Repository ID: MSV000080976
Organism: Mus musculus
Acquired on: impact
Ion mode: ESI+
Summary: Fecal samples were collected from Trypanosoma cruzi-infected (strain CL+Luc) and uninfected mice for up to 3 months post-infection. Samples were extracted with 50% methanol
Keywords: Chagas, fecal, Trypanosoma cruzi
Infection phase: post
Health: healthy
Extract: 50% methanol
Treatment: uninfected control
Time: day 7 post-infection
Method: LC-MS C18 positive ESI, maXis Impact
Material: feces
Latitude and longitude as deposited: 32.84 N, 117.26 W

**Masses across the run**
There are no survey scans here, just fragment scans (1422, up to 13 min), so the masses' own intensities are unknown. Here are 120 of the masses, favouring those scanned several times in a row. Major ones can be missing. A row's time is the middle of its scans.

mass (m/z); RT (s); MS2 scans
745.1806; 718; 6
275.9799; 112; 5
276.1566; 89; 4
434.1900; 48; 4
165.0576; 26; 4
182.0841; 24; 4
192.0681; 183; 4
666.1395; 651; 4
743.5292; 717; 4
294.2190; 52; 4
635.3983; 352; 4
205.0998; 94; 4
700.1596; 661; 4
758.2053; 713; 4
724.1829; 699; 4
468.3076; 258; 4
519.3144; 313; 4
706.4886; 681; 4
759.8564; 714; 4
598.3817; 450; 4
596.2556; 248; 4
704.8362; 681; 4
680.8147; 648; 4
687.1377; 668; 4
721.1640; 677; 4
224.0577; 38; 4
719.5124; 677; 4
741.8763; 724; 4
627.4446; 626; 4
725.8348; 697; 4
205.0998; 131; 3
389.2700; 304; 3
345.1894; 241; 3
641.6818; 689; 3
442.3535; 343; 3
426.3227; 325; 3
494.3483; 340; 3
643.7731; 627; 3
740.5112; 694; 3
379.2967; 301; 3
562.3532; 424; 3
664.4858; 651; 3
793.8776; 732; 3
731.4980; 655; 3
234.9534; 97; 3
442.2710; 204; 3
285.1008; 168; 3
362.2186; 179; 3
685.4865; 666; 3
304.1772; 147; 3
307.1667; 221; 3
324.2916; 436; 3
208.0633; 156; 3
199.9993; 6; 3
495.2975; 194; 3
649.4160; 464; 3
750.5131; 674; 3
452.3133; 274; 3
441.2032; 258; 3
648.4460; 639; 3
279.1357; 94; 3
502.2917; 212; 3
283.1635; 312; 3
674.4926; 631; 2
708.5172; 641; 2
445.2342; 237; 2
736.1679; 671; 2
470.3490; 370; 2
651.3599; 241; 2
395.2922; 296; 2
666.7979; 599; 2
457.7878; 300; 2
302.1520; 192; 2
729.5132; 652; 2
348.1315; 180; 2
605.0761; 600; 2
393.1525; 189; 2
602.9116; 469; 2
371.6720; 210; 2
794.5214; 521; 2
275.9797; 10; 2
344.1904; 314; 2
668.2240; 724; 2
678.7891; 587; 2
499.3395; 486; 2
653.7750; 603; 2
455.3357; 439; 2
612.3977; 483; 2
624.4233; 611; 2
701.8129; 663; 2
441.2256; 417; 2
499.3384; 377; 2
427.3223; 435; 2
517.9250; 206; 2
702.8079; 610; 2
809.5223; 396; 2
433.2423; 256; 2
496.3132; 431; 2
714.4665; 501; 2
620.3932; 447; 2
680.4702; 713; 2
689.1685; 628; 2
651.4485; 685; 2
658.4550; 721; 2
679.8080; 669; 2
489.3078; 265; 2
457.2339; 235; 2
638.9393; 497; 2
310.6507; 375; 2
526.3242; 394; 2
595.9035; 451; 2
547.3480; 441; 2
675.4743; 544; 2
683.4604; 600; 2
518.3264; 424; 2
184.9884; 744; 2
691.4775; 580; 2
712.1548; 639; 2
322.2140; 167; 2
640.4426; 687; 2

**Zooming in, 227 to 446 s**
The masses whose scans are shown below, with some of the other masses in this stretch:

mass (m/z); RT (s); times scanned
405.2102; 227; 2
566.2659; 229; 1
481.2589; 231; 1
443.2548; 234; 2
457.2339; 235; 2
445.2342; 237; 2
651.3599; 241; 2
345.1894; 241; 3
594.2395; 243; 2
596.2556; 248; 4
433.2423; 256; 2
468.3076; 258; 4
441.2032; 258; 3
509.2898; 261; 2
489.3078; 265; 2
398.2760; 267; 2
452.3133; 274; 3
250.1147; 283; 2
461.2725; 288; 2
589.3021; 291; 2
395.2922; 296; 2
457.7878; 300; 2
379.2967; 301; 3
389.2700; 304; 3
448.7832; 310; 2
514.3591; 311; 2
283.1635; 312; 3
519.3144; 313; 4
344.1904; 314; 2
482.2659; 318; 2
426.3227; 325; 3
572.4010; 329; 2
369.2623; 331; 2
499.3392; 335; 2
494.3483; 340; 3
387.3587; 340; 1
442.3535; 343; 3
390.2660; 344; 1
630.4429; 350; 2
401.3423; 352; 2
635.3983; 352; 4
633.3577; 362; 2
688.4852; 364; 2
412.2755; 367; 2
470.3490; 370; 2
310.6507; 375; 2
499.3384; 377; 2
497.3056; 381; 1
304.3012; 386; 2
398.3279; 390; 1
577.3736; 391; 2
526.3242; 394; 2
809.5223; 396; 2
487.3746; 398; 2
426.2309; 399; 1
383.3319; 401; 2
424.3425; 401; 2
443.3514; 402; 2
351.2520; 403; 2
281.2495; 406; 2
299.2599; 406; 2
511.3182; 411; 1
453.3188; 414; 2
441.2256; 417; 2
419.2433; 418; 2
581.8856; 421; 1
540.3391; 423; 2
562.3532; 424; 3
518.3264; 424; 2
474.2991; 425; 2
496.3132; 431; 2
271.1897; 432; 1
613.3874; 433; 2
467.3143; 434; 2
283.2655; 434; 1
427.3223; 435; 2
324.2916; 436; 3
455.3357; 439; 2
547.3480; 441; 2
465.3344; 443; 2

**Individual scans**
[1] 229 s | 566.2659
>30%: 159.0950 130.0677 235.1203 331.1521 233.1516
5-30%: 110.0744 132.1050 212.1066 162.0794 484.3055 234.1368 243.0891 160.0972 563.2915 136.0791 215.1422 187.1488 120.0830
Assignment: No formula scored well. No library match.

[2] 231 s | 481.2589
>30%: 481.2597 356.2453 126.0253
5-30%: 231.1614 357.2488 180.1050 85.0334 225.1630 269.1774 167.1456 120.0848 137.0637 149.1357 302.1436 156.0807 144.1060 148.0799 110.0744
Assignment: Ion C21H41N2O8S+, likely [M+H]+ of C21H40N2O8S; structure open. Likely class: Fatty Acyls. A better scan would help confirm this.
Ranked candidates for C21H40N2O8S [M+H]+:
0.18 C[N+](C)(C)CC(CC(=O)[O-])OC(=O)CCCCCCCCCCC(=O)NCCS(=O)(=O)O (in silico)
0.82 other
Peak assignments:
120.0848 C5H14NS+
126.0253 C5H6N2S+•
137.0637 C5H13O2S+
148.0799 C6H14NOS+
167.1456 C11H19O+
225.1630 C12H21N2O2+
231.1614 C12H23O4+
269.1774 C15H25O4+
302.1436 C14H24NO4S+
356.2453 C19H34NO5+
481.2597 C21H41N2O8S+ precursor

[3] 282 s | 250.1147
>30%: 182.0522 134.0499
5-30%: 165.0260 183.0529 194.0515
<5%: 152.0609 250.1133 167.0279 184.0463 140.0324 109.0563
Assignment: Ion C11H16N5S+, likely [M+H]+ of C11H15N5S; structure open. Likely class: Imidazopyrimidines.
Ranked candidates for C11H15N5S [M+H]+:
0.34 N-(3-methylbut-2-enyl)-2-methylsulfanyl-7H-purin-6-amine, CSc1nc(NCC=C(C)C)c2[nH]cnc2n1
0.66 other
Peak assignments:
182.0522 C6H8N5S+ (C5H8 lost)
194.0515 C7H8N5S+ (C4H8 lost)
250.1133 C11H16N5S+ precursor

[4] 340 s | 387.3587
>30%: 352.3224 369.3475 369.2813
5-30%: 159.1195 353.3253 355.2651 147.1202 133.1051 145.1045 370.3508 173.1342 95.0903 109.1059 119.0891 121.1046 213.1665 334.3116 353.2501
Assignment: Losses from the precursor: H2O + NH3 to 352.3224. No formula scored well. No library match.

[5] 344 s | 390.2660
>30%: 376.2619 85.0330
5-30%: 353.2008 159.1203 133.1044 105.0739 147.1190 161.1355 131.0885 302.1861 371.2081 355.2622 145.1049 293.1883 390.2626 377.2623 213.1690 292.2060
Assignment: Best ion formula, uncertain: C23H36NO4+. Much of the strong signal is not assigned to this ion.

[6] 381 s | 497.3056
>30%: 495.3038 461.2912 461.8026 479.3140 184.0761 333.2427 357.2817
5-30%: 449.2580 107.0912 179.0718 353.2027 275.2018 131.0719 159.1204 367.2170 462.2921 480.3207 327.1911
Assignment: No formula scored well. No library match.

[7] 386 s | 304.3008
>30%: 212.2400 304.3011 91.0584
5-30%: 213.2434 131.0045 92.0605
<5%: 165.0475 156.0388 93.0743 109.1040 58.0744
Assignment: Ion formula C21H38N+; adduct and structure open. A better scan would help confirm this.

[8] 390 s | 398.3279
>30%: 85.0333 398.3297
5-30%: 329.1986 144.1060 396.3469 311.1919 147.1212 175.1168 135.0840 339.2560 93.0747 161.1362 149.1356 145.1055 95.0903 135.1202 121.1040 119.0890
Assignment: Best ion formula, uncertain: C23H44NO4+. Much of the strong signal is not assigned to this ion.

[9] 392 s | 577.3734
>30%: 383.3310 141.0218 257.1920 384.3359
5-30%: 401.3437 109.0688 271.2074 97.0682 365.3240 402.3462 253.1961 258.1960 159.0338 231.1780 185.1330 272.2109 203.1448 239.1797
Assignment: Ion C33H53O8+, likely [M+H]+ of C33H52O8; structure open.

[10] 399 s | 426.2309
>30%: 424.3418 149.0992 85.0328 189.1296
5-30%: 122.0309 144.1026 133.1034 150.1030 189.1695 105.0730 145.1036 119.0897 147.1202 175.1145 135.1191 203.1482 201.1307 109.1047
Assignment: No formula scored well. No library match.

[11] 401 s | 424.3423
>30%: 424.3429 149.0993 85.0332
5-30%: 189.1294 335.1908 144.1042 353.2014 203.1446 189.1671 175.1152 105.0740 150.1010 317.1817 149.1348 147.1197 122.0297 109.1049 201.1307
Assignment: Best ion formula, uncertain: C25H46NO4+. A better scan would help confirm this. Much of the strong signal is not assigned to this ion.

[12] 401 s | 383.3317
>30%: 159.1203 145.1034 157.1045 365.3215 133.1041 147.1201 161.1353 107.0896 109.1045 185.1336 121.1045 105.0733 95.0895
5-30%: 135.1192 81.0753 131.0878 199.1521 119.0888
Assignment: Ion formula C27H43O+; adduct and structure open. A better scan would help confirm this. Much of the strong signal is not assigned to this ion.

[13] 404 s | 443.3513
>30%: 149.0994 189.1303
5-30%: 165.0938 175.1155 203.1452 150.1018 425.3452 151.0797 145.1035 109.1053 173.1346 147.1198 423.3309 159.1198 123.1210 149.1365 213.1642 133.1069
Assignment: Best ion formula, uncertain: C29H47O3+. A better scan would help confirm this. Much of the strong signal is not assigned to this ion.

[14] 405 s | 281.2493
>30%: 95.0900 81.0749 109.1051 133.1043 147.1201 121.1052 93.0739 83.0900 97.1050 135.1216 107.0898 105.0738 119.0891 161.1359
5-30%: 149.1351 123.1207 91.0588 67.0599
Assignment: Ion formula C18H33O2+; adduct and structure open. Much of the strong signal is not assigned to this ion.

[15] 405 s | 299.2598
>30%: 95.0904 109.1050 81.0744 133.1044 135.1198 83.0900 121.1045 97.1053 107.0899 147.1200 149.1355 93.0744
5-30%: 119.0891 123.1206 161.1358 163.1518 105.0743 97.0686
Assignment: Ion formula C18H35O3+; adduct and structure open. A better scan would help confirm this. Much of the strong signal is not assigned to this ion.

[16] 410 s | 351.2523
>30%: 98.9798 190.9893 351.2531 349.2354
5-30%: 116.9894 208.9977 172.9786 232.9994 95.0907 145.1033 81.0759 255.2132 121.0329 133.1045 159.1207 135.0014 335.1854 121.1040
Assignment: No formula scored well. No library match.

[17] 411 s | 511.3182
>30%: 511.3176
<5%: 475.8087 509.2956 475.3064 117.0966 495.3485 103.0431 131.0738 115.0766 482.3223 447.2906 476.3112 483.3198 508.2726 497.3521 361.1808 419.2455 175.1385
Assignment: Best ion formula, uncertain: C26H49NaO6P+. Another ion of the same compound would help confirm this.

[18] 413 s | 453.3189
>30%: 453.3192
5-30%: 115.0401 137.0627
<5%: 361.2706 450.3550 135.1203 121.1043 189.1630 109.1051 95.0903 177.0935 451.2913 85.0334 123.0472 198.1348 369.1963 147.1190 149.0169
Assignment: No formula scored well. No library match.

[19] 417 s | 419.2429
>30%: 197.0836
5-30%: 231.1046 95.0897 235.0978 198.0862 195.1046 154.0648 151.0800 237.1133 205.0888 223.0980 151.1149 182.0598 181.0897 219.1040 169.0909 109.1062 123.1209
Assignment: Ion formula C24H35O6+; adduct and structure open. Likely class: Prenol lipids.
Peak assignments:
195.1046 C11H15O3+
197.0836 C10H13O4+
205.0888 C12H13O3+
219.1040 C13H15O3+
223.0980 C12H15O4+
231.1046 C14H15O3+
235.0978 C13H15O4+
237.1133 C13H17O4+

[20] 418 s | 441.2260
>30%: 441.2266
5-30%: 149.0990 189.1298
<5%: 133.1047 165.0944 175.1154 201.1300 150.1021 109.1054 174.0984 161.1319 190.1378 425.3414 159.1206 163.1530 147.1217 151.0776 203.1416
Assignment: Best ion formula, uncertain: C24H34NaO6+.

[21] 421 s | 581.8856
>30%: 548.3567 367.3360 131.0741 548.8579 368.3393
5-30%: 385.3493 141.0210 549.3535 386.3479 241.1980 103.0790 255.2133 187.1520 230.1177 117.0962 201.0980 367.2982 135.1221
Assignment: No formula scored well. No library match.

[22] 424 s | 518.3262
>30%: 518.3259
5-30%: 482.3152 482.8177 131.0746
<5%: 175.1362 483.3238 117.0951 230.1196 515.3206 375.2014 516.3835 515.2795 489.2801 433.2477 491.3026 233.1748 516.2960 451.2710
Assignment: Best ion formula, uncertain: C26H49NO7P+. A better scan would help confirm this.

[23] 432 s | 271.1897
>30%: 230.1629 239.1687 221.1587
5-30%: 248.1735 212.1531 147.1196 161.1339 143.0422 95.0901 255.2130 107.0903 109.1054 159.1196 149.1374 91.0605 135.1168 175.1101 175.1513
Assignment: No formula scored well. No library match.

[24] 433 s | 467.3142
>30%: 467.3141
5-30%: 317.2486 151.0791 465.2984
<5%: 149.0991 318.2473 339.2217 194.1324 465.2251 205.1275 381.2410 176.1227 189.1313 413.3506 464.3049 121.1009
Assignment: Best ion formula, uncertain: C28H44NaO4+. A better scan would help confirm this.

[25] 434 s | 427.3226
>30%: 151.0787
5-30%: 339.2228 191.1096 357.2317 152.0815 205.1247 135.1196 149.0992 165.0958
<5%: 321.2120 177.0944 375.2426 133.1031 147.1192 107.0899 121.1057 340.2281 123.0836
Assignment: Ion C28H43O3+, likely [M+H]+ of C28H42O3; structure open. Much of the strong signal is not assigned to this ion.

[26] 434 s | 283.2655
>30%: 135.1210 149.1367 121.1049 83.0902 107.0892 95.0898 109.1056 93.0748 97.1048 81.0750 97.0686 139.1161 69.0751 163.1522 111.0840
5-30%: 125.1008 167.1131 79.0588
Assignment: Best ion formula, uncertain: C18H35O2+. A better scan would help confirm this. Much of the strong signal is not assigned to this ion.

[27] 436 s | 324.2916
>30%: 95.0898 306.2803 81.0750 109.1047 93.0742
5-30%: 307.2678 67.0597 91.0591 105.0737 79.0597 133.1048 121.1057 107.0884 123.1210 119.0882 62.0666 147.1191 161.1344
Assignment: Ion formula C20H38NO2+; adduct and structure open. A better scan would help confirm this. Much of the strong signal is not assigned to this ion.

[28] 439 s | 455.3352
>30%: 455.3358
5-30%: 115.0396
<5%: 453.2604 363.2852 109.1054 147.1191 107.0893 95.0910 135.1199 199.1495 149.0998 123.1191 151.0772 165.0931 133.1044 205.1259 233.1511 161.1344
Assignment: Best ion formula, uncertain: C24H48NaO6+. A better scan would help confirm this.
Peak assignments:
115.0396 C5H7O3+
147.1191 C11H15+
151.0772 C9H11O2+
161.1344 C12H17+
165.0931 C10H13O2+
199.1495 C15H19+
455.3358 C24H48NaO6+ precursor

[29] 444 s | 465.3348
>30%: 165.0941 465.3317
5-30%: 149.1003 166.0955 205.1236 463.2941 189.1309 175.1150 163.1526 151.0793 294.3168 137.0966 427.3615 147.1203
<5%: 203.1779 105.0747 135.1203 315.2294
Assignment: Ion formula C29H46NaO3+; adduct and structure open. Another ion of the same compound would help confirm this. Much of the strong signal is not assigned to this ion.

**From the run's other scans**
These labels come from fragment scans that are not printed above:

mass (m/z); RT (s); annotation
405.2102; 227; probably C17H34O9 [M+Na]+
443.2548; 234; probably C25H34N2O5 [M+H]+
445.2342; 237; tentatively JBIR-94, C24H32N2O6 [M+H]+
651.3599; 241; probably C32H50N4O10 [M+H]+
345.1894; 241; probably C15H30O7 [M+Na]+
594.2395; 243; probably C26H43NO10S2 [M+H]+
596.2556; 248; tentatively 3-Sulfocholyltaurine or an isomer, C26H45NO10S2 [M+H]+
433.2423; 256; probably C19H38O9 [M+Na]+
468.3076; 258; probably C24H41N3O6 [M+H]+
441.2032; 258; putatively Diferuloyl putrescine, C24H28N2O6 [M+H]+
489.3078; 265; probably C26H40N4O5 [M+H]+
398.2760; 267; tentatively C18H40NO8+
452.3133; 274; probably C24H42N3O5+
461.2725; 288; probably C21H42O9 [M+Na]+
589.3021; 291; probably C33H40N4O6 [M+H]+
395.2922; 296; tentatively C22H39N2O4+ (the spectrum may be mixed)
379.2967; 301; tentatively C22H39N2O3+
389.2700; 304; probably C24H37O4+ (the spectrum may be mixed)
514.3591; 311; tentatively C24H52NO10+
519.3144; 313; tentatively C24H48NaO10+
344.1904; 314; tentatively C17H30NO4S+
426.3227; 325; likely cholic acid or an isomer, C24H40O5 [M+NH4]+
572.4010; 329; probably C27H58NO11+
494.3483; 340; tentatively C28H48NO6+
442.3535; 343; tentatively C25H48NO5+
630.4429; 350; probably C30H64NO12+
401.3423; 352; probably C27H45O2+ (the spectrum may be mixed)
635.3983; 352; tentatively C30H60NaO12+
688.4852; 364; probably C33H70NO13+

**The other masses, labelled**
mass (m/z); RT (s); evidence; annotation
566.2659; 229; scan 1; unlabelled
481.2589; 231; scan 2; probably C21H40N2O8S [M+H]+
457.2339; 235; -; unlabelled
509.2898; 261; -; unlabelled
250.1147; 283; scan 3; probably C11H15N5S [M+H]+
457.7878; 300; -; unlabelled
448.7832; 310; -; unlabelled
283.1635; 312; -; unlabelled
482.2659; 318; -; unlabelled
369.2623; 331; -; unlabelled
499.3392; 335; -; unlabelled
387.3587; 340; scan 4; unlabelled
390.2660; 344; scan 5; tentatively C23H36NO4+ (the spectrum may be mixed)
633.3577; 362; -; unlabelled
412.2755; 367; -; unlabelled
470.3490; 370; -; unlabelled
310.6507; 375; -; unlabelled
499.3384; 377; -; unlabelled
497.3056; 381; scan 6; unlabelled
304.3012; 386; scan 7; probably C21H38N+
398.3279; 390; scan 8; tentatively C23H44NO4+ (the spectrum may be mixed)
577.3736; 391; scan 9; probably C33H52O8 [M+H]+
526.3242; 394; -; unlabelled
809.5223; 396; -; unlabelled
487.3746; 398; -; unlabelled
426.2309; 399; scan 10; unlabelled
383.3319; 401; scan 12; probably C27H43O+ (the spectrum may be mixed)
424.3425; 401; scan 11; tentatively C25H46NO4+ (the spectrum may be mixed)
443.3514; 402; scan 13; tentatively C29H47O3+ (the spectrum may be mixed)
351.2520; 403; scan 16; unlabelled
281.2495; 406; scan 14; probably C18H33O2+ (the spectrum may be mixed)
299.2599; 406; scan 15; probably C18H35O3+ (the spectrum may be mixed)
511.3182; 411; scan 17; tentatively C26H49NaO6P+
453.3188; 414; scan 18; unlabelled
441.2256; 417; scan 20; tentatively C24H34NaO6+
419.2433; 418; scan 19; C24H35O6+
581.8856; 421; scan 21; unlabelled
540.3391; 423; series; probably a PEG-type polymer or detergent, in a series with steps of C2H4O
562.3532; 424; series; probably a PEG-type polymer or detergent, in a series with steps of C2H4O
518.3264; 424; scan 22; tentatively C26H49NO7P+, in a PEG-type series, so probably a contaminant
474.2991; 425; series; probably a PEG-type polymer or detergent, in a series with steps of C2H4O
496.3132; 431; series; probably a PEG-type polymer or detergent, in a series with steps of C2H4O
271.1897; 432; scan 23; unlabelled
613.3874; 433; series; probably a PEG-type polymer or detergent, in a series with steps of C2H4O
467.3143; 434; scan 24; tentatively C28H44NaO4+
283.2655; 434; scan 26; tentatively C18H35O2+ (the spectrum may be mixed)
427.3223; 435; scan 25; probably C28H42O3 [M+H]+ (the spectrum may be mixed)
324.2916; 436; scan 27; probably C20H38NO2+ (the spectrum may be mixed)
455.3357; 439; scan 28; tentatively C24H48NaO6+
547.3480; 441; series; probably a PEG-type polymer or detergent, in a series with steps of C2H4O
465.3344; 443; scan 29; probably C29H46NaO3+ (the spectrum may be mixed)